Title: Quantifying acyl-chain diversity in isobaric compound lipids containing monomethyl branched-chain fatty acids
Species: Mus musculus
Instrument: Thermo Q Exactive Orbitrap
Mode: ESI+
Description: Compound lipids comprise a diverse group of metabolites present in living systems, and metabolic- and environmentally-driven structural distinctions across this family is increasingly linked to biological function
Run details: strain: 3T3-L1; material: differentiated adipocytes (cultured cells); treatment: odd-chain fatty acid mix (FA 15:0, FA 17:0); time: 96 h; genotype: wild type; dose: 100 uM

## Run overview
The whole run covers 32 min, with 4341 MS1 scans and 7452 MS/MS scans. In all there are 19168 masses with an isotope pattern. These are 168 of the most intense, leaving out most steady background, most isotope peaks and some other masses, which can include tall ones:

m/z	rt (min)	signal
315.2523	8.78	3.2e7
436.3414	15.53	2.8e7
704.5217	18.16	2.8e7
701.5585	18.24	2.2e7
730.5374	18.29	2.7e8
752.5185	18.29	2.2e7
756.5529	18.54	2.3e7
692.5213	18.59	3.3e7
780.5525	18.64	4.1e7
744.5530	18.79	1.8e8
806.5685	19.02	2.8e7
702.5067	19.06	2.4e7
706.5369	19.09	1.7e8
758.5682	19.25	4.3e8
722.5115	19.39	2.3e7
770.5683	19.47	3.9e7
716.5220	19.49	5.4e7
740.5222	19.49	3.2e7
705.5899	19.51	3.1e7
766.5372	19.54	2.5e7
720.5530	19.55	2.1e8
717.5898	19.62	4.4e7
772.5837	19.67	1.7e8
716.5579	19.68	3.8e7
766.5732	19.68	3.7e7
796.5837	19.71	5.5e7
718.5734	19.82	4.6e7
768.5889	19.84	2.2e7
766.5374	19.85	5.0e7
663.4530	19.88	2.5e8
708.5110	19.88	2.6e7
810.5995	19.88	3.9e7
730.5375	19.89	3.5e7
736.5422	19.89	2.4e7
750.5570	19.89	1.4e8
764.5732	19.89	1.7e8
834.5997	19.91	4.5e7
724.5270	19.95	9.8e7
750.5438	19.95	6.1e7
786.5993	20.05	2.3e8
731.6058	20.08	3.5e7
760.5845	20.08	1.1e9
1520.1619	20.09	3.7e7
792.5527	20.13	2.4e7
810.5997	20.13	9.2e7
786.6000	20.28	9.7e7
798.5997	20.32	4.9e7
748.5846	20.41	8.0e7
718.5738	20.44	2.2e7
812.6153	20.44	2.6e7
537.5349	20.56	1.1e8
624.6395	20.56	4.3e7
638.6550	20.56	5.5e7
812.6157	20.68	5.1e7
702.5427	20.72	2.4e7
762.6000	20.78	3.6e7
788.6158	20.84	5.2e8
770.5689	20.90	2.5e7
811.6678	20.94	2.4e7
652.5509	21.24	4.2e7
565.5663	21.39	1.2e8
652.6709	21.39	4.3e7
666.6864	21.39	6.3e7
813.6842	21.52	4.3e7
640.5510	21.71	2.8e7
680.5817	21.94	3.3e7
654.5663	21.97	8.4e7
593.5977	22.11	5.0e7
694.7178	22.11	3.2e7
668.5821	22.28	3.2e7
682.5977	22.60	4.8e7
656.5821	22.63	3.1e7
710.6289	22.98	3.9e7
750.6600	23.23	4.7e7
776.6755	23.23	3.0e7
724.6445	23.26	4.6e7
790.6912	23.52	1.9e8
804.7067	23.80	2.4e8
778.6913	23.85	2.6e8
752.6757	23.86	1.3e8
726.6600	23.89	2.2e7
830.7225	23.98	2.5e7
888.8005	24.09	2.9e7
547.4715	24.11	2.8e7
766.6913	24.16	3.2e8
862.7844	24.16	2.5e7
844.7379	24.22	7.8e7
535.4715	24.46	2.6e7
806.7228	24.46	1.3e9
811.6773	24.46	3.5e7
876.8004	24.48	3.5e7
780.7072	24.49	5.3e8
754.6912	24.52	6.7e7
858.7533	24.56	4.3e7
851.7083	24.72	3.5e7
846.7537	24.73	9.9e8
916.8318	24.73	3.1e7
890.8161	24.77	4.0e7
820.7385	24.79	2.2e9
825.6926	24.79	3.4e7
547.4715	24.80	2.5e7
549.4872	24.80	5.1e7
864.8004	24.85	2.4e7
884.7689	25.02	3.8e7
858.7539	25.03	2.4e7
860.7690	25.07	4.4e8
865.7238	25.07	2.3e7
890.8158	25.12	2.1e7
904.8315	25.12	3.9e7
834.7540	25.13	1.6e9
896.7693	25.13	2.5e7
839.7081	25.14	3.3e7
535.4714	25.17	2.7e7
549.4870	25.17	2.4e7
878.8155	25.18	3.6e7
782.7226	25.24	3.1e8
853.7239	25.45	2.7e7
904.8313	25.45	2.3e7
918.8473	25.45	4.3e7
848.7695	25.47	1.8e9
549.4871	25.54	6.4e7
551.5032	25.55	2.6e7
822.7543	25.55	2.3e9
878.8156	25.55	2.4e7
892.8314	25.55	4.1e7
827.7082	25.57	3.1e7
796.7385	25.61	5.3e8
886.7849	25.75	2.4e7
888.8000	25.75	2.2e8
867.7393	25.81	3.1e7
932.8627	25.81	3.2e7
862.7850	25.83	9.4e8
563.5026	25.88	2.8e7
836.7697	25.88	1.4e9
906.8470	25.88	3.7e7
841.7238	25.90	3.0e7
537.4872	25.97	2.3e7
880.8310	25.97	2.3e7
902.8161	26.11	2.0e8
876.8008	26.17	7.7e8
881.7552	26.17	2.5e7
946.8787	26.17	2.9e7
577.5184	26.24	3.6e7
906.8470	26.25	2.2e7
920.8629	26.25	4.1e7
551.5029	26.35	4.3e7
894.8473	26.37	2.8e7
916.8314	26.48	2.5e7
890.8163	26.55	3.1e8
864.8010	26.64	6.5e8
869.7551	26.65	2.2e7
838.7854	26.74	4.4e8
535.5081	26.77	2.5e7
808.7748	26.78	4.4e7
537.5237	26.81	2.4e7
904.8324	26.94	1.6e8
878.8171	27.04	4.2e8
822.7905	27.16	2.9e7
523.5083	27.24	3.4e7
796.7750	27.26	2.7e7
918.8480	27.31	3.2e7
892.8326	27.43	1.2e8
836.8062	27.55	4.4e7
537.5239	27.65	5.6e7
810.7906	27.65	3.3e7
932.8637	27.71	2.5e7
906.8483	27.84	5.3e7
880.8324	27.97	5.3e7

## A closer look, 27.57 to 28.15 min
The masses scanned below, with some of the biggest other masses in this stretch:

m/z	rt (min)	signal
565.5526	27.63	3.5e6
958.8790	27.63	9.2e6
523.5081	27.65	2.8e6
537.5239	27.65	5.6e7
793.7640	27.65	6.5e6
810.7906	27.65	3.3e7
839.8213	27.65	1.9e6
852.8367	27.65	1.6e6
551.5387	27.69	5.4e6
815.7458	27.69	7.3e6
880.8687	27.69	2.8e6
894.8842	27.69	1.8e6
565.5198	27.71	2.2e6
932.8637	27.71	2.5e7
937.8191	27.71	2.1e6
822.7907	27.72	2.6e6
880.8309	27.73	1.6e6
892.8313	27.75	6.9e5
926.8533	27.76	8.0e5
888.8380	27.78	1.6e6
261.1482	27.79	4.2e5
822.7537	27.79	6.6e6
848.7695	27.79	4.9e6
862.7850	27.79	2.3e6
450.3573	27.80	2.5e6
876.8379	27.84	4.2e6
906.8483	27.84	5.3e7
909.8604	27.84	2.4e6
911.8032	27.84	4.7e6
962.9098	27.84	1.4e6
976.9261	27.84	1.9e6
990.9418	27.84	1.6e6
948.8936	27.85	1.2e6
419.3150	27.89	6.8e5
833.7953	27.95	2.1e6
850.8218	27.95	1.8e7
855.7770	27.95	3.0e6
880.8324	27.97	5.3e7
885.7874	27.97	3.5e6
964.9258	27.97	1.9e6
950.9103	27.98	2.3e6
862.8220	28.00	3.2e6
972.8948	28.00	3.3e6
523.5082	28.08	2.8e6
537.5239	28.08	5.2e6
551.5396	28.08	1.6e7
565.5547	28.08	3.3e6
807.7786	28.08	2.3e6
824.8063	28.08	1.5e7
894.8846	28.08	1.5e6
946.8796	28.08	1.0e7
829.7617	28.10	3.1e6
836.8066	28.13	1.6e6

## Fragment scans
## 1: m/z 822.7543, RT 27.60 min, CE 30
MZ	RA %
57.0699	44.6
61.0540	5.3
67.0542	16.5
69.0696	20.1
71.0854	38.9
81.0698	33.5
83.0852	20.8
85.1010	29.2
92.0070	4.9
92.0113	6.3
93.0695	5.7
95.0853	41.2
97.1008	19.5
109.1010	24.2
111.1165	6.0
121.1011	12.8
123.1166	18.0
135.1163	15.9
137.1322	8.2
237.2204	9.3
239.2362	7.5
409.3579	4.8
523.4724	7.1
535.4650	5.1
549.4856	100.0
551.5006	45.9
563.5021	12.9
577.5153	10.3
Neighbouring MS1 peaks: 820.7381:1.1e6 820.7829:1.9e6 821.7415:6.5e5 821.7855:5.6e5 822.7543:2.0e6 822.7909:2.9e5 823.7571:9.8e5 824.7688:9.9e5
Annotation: Lipid: TG 48:1 (C51H96O6, [M+NH4]+).
Assigned peaks: 57.0699 = C4H9+ | 67.0542 = C5H7+ | 69.0696 = C5H9+ | 71.0854 = C5H11+ | 81.0698 = C6H9+ | 83.0852 = C6H11+ | 85.1010 = C6H13+ | 93.0695 = C7H9+ | 95.0853 = C7H11+ | 97.1008 = C7H13+ | 109.1010 = C8H13+ | 111.1165 = C8H15+ | 121.1011 = C9H13+ | 123.1166 = C9H15+ | 135.1163 = C10H15+ | 137.1322 = C10H17+ | 237.2204 = C16H29O+ | 239.2362 = C16H31O+ | 523.4724 = C33H63O4+ | 549.4856 = C35H65O4+ | 551.5006 = C35H67O4+ | 563.5021 = C36H67O4+

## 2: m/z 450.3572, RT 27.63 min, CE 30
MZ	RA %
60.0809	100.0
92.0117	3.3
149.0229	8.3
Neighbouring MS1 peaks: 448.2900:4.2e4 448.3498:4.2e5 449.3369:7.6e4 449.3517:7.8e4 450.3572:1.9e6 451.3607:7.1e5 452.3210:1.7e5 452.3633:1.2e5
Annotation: Ion formula C27H48NO4+; adduct and structure open.
Assigned peaks: 60.0809 = C3H10N+ | 149.0229 = C8H5O3+

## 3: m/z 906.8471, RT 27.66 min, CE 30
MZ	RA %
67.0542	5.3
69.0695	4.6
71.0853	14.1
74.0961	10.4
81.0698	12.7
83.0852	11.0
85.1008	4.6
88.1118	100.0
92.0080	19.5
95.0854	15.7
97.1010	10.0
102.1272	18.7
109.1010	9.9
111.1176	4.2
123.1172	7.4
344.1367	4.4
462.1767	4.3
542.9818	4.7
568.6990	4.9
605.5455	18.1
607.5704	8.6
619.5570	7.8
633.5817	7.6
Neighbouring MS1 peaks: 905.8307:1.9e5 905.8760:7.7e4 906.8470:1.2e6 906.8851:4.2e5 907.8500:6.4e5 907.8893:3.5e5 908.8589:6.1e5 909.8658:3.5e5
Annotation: Ion formula C57H112NO6+; adduct and structure open. Likely class: Glycerolipids.
Assigned peaks: 67.0542 = C5H7+ | 69.0695 = C5H9+ | 71.0853 = C5H11+ | 81.0698 = C6H9+ | 83.0852 = C6H11+ | 85.1008 = C6H13+ | 95.0854 = C7H11+ | 97.1010 = C7H13+ | 109.1010 = C8H13+ | 111.1176 = C8H15+ | 123.1172 = C9H15+ | 633.5817 = C41H77O4+

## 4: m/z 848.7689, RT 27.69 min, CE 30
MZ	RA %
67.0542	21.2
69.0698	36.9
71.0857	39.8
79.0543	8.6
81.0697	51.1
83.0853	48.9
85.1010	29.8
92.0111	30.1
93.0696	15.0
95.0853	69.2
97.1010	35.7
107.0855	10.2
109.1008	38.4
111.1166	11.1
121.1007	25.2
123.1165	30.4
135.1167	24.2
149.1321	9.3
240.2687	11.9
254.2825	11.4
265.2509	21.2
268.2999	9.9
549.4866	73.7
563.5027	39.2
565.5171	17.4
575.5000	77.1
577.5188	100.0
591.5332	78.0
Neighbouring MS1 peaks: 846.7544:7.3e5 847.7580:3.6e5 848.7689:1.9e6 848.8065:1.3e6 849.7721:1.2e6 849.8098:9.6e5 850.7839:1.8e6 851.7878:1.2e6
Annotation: Level 3: TG 50:2 | C53H98O6 | [M+NH4]+.
Assigned peaks: 67.0542 = C5H7+ | 69.0698 = C5H9+ | 71.0857 = C5H11+ | 79.0543 = C6H7+ | 81.0697 = C6H9+ | 83.0853 = C6H11+ | 85.1010 = C6H13+ | 93.0696 = C7H9+ | 95.0853 = C7H11+ | 97.1010 = C7H13+ | 107.0855 = C8H11+ | 109.1008 = C8H13+ | 111.1166 = C8H15+ | 121.1007 = C9H13+ | 123.1165 = C9H15+ | 135.1167 = C10H15+ | 149.1321 = C11H17+ | 240.2687 = C16H34N+ | 268.2999 = C18H38N+ | 549.4866 = C35H65O4+ | 563.5027 = C36H67O4+ | 565.5171 = C36H69O4+ | 575.5000 = C37H67O4+ | 577.5188 = C37H69O4+ | 591.5332 = C38H71O4+

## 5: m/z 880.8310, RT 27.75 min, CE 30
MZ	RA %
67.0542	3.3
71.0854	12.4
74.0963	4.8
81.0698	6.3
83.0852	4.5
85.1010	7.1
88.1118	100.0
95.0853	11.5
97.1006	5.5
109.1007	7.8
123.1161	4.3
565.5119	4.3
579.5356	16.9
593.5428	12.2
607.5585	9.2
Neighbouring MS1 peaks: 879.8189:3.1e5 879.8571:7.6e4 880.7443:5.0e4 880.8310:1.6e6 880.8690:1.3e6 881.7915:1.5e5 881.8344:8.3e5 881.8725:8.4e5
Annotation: Ion formula C55H110NO6+; adduct and structure open.
Assigned peaks: 71.0854 = C5H11+ | 81.0698 = C6H9+ | 83.0852 = C6H11+ | 85.1010 = C6H13+ | 95.0853 = C7H11+ | 97.1006 = C7H13+ | 109.1007 = C8H13+ | 123.1161 = C9H15+

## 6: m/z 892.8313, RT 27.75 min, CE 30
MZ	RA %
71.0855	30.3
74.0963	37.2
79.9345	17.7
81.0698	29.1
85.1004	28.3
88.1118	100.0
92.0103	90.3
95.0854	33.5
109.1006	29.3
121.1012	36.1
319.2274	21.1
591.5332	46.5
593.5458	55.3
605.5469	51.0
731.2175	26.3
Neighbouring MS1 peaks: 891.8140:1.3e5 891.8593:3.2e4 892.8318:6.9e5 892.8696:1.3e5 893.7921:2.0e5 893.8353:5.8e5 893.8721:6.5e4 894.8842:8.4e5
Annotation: Ion formula C56H110NO6+; adduct and structure open. Likely class: Glycerolipids.
Assigned peaks: 71.0855 = C5H11+ | 81.0698 = C6H9+ | 85.1004 = C6H13+ | 95.0854 = C7H11+ | 109.1006 = C8H13+ | 121.1012 = C9H13+ | 591.5332 = C38H71O4+ | 605.5469 = C39H73O4+

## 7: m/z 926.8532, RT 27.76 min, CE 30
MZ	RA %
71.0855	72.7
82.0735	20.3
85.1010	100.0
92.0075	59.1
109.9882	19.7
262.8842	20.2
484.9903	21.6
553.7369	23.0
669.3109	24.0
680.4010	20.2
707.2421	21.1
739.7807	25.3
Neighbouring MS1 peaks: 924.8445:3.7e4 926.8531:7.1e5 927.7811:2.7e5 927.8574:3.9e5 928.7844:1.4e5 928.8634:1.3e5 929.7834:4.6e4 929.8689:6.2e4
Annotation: Ion formula probably C60H112NO5+. Another ion of the same compound would help confirm this.

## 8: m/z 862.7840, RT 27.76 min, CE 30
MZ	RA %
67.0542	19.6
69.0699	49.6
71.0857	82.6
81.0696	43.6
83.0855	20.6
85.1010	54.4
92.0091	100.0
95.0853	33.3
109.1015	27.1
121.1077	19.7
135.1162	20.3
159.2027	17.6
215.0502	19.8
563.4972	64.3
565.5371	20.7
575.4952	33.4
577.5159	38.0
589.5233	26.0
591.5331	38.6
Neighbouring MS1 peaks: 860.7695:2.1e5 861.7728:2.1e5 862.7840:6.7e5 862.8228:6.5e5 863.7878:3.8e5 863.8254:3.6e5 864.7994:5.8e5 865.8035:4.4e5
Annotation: Ion formula C54H104NO6+; adduct and structure open. Likely class: Glycerolipids.
Assigned peaks: 67.0542 = C5H7+ | 69.0699 = C5H9+ | 71.0857 = C5H11+ | 81.0696 = C6H9+ | 83.0855 = C6H11+ | 85.1010 = C6H13+ | 95.0853 = C7H11+ | 109.1015 = C8H13+ | 135.1162 = C10H15+ | 577.5159 = C37H69O4+ | 591.5331 = C38H71O4+

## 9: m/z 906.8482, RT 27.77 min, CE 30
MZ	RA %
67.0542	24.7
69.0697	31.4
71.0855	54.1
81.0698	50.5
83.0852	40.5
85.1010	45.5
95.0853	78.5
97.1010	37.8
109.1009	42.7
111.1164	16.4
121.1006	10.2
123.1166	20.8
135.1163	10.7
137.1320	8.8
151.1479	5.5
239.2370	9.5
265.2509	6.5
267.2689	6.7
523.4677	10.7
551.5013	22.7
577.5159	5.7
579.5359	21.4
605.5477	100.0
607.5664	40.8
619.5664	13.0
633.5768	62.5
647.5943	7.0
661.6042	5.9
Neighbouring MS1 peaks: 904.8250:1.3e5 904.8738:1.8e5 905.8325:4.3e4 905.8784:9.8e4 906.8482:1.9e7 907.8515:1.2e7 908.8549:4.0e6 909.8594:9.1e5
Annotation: Level 3: TG 54:1 | C57H108O6 | [M+NH4]+.
Assigned peaks: 67.0542 = C5H7+ | 69.0697 = C5H9+ | 71.0855 = C5H11+ | 81.0698 = C6H9+ | 83.0852 = C6H11+ | 85.1010 = C6H13+ | 95.0853 = C7H11+ | 97.1010 = C7H13+ | 109.1009 = C8H13+ | 111.1164 = C8H15+ | 121.1006 = C9H13+ | 123.1166 = C9H15+ | 135.1163 = C10H15+ | 137.1320 = C10H17+ | 151.1479 = C11H19+ | 239.2370 = C16H31O+ | 551.5013 = C35H67O4+ | 577.5159 = C37H69O4+ | 605.5477 = C39H73O4+ | 607.5664 = C39H75O4+ | 619.5664 = C40H75O4+ | 647.5943 = C42H79O4+

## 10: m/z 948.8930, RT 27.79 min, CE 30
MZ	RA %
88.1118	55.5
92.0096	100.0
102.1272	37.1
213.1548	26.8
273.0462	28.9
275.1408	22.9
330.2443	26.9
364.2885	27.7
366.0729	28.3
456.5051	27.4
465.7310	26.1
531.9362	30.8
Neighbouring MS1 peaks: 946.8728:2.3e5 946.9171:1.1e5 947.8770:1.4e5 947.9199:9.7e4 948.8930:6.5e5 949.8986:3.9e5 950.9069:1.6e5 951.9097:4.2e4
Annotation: Ion formula probably C60H118NO6+. A better scan would help confirm this.

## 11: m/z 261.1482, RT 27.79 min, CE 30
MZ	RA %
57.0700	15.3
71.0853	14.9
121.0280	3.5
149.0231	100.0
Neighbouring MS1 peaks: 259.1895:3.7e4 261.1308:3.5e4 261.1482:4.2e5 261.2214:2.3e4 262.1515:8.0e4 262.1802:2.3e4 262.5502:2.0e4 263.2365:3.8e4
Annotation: Ion formula C16H21O3+; adduct and structure open. Likely class: Benzene and substituted derivatives.
Assigned peaks: 57.0700 = C4H9+ | 71.0853 = C5H11+ | 149.0231 = C8H5O3+

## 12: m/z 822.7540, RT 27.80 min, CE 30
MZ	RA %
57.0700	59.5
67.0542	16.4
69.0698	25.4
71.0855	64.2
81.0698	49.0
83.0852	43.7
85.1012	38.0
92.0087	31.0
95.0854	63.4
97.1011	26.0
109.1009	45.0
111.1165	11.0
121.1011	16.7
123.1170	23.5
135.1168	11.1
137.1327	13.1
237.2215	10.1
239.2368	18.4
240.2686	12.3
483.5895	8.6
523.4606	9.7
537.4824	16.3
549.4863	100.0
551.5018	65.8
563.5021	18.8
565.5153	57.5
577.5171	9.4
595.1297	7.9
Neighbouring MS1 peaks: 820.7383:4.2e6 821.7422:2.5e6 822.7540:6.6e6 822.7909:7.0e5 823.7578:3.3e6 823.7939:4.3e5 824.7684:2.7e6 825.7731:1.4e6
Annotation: triacylglycerol; TG 48:1; C51H96O6; [M+NH4]+.
Assigned peaks: 57.0700 = C4H9+ | 67.0542 = C5H7+ | 69.0698 = C5H9+ | 71.0855 = C5H11+ | 81.0698 = C6H9+ | 83.0852 = C6H11+ | 85.1012 = C6H13+ | 95.0854 = C7H11+ | 97.1011 = C7H13+ | 109.1009 = C8H13+ | 111.1165 = C8H15+ | 121.1011 = C9H13+ | 123.1170 = C9H15+ | 135.1168 = C10H15+ | 137.1327 = C10H17+ | 237.2215 = C16H29O+ | 239.2368 = C16H31O+ | 240.2686 = C16H34N+ | 549.4863 = C35H65O4+ | 551.5018 = C35H67O4+ | 563.5021 = C36H67O4+ | 577.5171 = C37H69O4+

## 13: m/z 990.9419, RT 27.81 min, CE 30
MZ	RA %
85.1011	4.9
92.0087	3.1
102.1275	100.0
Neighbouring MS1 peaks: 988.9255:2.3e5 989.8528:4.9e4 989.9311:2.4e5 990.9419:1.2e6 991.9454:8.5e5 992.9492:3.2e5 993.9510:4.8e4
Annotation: Ion formula probably C63H124NO6+.
Assigned peaks: 85.1011 = C6H13+ | 102.1275 = C6H16N+

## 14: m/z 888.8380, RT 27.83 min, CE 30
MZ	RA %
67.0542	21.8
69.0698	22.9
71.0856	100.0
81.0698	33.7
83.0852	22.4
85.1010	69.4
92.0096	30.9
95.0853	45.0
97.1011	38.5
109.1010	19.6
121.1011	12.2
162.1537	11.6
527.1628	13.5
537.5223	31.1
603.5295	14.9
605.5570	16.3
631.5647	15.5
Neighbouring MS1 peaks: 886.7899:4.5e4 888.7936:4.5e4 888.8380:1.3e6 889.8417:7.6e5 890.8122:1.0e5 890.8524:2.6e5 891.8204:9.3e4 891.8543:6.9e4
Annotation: Ion formula probably C57H110NO5+.
Assigned peaks: 67.0542 = C5H7+ | 69.0698 = C5H9+ | 71.0856 = C5H11+ | 81.0698 = C6H9+ | 83.0852 = C6H11+ | 85.1010 = C6H13+ | 95.0853 = C7H11+ | 97.1011 = C7H13+ | 109.1010 = C8H13+ | 121.1011 = C9H13+ | 537.5223 = C35H69O3+ | 631.5647 = C41H75O4+

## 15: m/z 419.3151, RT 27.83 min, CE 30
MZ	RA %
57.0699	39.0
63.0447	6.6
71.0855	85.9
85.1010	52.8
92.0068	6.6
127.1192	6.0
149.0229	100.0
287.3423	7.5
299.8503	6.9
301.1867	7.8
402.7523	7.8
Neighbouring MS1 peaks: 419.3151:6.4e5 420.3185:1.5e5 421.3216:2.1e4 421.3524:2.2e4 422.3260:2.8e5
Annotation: C26H43O4+; most likely C26H42O4 as [M+H]+. No structure assigned.
Assigned peaks: 57.0699 = C4H9+ | 63.0447 = C2H7O2+ | 71.0855 = C5H11+ | 85.1010 = C6H13+ | 149.0229 = C8H5O3+

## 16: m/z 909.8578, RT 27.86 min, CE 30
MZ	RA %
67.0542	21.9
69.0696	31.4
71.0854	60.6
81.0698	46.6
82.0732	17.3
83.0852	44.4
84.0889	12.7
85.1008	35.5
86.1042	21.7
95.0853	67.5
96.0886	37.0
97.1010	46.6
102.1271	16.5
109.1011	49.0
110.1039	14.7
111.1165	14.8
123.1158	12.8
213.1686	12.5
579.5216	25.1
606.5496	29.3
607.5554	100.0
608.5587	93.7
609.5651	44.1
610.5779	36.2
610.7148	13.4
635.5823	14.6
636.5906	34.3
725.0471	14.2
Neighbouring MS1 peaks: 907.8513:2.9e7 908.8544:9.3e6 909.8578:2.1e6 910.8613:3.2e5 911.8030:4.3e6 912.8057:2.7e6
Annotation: Ion formula probably C56H113N2O6+. Another ion of the same compound would help confirm this.
Assigned peaks: 67.0542 = C5H7+ | 69.0696 = C5H9+ | 71.0854 = C5H11+ | 81.0698 = C6H9+ | 83.0852 = C6H11+ | 85.1008 = C6H13+ | 95.0853 = C7H11+ | 97.1010 = C7H13+ | 102.1271 = C6H16N+ | 109.1011 = C8H13+ | 111.1165 = C8H15+ | 123.1158 = C9H15+ | 608.5587 = C38H74NO4+ | 636.5906 = C40H78NO4+

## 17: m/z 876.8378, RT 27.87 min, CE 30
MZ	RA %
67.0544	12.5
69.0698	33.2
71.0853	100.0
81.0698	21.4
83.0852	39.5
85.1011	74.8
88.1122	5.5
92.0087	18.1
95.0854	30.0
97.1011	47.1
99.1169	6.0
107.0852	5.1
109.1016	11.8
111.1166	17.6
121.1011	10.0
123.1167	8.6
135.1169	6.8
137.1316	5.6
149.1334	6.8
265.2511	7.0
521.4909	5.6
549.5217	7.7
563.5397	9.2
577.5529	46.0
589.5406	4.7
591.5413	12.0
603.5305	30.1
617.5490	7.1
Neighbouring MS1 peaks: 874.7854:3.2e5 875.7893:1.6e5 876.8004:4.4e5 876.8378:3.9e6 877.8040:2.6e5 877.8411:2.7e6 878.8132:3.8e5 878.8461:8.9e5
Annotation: Ion formula probably C56H110NO5+.
Assigned peaks: 67.0544 = C5H7+ | 69.0698 = C5H9+ | 71.0853 = C5H11+ | 81.0698 = C6H9+ | 83.0852 = C6H11+ | 85.1011 = C6H13+ | 95.0854 = C7H11+ | 97.1011 = C7H13+ | 99.1169 = C7H15+ | 107.0852 = C8H11+ | 109.1016 = C8H13+ | 111.1166 = C8H15+ | 121.1011 = C9H13+ | 123.1167 = C9H15+ | 135.1169 = C10H15+ | 137.1316 = C10H17+ | 265.2511 = C18H33O+ | 521.4909 = C34H65O3+ | 549.5217 = C36H69O3+ | 563.5397 = C37H71O3+ | 577.5529 = C38H73O3+

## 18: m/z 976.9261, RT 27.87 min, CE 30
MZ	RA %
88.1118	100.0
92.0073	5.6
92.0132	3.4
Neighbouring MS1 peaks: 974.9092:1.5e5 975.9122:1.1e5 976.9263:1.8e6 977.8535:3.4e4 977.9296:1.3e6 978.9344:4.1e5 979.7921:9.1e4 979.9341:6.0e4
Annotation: Ion formula probably C62H122NO6+.

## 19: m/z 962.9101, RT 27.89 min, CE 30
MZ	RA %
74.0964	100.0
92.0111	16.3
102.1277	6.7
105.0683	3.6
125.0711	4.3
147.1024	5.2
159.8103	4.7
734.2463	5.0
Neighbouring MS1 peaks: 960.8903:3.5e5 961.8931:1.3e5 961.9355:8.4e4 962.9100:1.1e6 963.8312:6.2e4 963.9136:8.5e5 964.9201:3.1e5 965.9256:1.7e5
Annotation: Ion formula probably C61H120NO6+. A better scan would help confirm this.

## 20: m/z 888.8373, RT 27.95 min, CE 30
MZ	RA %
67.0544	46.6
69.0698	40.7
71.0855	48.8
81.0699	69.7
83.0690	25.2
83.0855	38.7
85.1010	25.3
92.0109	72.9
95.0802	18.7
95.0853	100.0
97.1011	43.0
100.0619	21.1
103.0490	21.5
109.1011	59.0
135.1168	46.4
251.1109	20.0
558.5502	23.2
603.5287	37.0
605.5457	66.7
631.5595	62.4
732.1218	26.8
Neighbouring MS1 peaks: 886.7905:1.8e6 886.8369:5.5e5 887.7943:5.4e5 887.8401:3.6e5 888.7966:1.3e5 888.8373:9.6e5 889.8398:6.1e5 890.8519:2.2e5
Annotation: Ion formula probably C57H110NO5+.
Assigned peaks: 67.0544 = C5H7+ | 69.0698 = C5H9+ | 71.0855 = C5H11+ | 81.0699 = C6H9+ | 83.0855 = C6H11+ | 85.1010 = C6H13+ | 95.0853 = C7H11+ | 97.1011 = C7H13+ | 109.1011 = C8H13+ | 135.1168 = C10H15+

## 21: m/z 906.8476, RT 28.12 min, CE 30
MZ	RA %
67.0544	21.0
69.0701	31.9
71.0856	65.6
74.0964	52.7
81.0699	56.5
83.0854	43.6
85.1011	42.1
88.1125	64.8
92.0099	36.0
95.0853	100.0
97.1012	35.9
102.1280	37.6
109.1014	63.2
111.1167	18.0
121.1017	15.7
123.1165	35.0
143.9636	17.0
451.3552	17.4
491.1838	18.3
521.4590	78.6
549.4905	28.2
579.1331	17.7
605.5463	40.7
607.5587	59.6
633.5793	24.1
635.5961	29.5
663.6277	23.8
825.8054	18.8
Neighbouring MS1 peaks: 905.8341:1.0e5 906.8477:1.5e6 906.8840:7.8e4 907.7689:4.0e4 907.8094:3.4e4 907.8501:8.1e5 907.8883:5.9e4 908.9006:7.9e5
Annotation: Ion formula C57H112NO6+; adduct and structure open.
Assigned peaks: 67.0544 = C5H7+ | 69.0701 = C5H9+ | 71.0856 = C5H11+ | 81.0699 = C6H9+ | 83.0854 = C6H11+ | 85.1011 = C6H13+ | 95.0853 = C7H11+ | 97.1012 = C7H13+ | 109.1014 = C8H13+ | 111.1167 = C8H15+ | 121.1017 = C9H13+ | 123.1165 = C9H15+ | 451.3552 = C31H47O2+ | 633.5793 = C41H77O4+ | 635.5961 = C41H79O4+ | 663.6277 = C43H83O4+ | 825.8054 = C56H105O3+

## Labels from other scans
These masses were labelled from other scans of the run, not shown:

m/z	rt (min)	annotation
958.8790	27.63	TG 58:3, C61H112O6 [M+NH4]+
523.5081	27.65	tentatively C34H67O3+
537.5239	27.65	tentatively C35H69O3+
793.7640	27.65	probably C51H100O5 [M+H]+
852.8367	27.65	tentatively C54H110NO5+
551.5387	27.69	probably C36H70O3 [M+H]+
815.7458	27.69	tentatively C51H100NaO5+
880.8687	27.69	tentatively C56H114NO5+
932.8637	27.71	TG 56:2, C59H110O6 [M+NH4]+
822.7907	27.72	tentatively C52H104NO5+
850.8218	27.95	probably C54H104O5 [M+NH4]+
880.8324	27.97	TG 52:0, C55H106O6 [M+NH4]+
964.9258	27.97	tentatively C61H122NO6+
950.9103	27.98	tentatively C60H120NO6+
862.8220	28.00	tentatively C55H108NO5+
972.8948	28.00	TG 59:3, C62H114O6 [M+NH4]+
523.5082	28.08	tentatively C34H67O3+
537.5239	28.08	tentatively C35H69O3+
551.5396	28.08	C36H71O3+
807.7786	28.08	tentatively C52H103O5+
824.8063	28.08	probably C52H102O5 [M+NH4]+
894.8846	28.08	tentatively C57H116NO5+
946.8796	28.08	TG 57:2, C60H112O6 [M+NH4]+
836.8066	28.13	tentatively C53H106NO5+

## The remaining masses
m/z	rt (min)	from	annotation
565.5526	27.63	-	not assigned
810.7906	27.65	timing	probably [M+NH4]+ of the molecule that gives 793.7640 (C51H100O5)
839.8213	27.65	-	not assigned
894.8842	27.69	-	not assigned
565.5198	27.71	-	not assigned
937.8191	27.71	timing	probably [M+Na]+ of the molecule that gives 932.8637 (TG 56:2)
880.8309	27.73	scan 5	C55H110NO6+
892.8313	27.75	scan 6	C56H110NO6+
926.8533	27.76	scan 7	tentatively C60H112NO5+
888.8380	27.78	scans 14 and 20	tentatively C57H110NO5+
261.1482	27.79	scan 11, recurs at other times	C16H21O3+ (perhaps background, or a peak's tail)
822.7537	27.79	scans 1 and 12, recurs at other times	TG 48:1, C51H96O6 [M+NH4]+ (perhaps background, or a peak's tail)
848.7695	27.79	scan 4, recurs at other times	TG 50:2, C53H98O6 [M+NH4]+ (perhaps background, or a peak's tail)
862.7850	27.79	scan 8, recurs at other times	C54H104NO6+ (perhaps background, or a peak's tail)
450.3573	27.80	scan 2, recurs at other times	C27H48NO4+ (perhaps background, or a peak's tail)
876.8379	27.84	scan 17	tentatively C56H110NO5+
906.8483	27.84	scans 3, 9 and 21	TG 54:1, C57H108O6 [M+NH4]+
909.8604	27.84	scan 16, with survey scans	probably an isotope peak of 906.8483, and not the ion that its scan alone suggests
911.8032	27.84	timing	probably [M+Na]+ of the molecule that gives 906.8483 (TG 54:1)
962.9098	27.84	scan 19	tentatively C61H120NO6+
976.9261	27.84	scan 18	tentatively C62H122NO6+
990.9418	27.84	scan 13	tentatively C63H124NO6+
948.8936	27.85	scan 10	tentatively C60H118NO6+
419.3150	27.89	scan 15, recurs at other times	probably C26H42O4 [M+H]+ (perhaps background, or a peak's tail)
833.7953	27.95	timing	probably [M+H]+ of the molecule that gives 850.8218 (C54H104O5)
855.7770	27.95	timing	probably [M+Na]+ of the molecule that gives 850.8218 (C54H104O5)
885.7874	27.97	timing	probably [M+Na]+ of the molecule that gives 880.8324 (TG 52:0)
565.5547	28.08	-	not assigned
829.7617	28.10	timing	probably [M+Na]+ of the molecule that gives 824.8063 (C52H102O5)

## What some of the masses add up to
- At 27.65 min, 2 masses probably come from one molecule, C51H100O5: 793.7640 [M+H]+ and 810.7906 [M+NH4]+.
- At 27.71 min, 2 masses probably come from one molecule, TG 56:2 (C59H110O6): 932.8637 [M+NH4]+ and 937.8191 [M+Na]+.
- At 27.84 min, 2 masses probably come from one molecule, TG 54:1 (C57H108O6): 906.8483 [M+NH4]+ and 911.8032 [M+Na]+.
- At 27.95 min, 3 masses probably come from one molecule, C54H104O5: 850.8218 [M+NH4]+, 833.7953 [M+H]+ and 855.7770 [M+Na]+.
- At 27.97 min, 2 masses probably come from one molecule, TG 52:0 (C55H106O6): 880.8324 [M+NH4]+ and 885.7874 [M+Na]+.
- At 28.08 min, 2 masses probably come from one molecule, C52H102O5: 824.8063 [M+NH4]+ and 829.7617 [M+Na]+.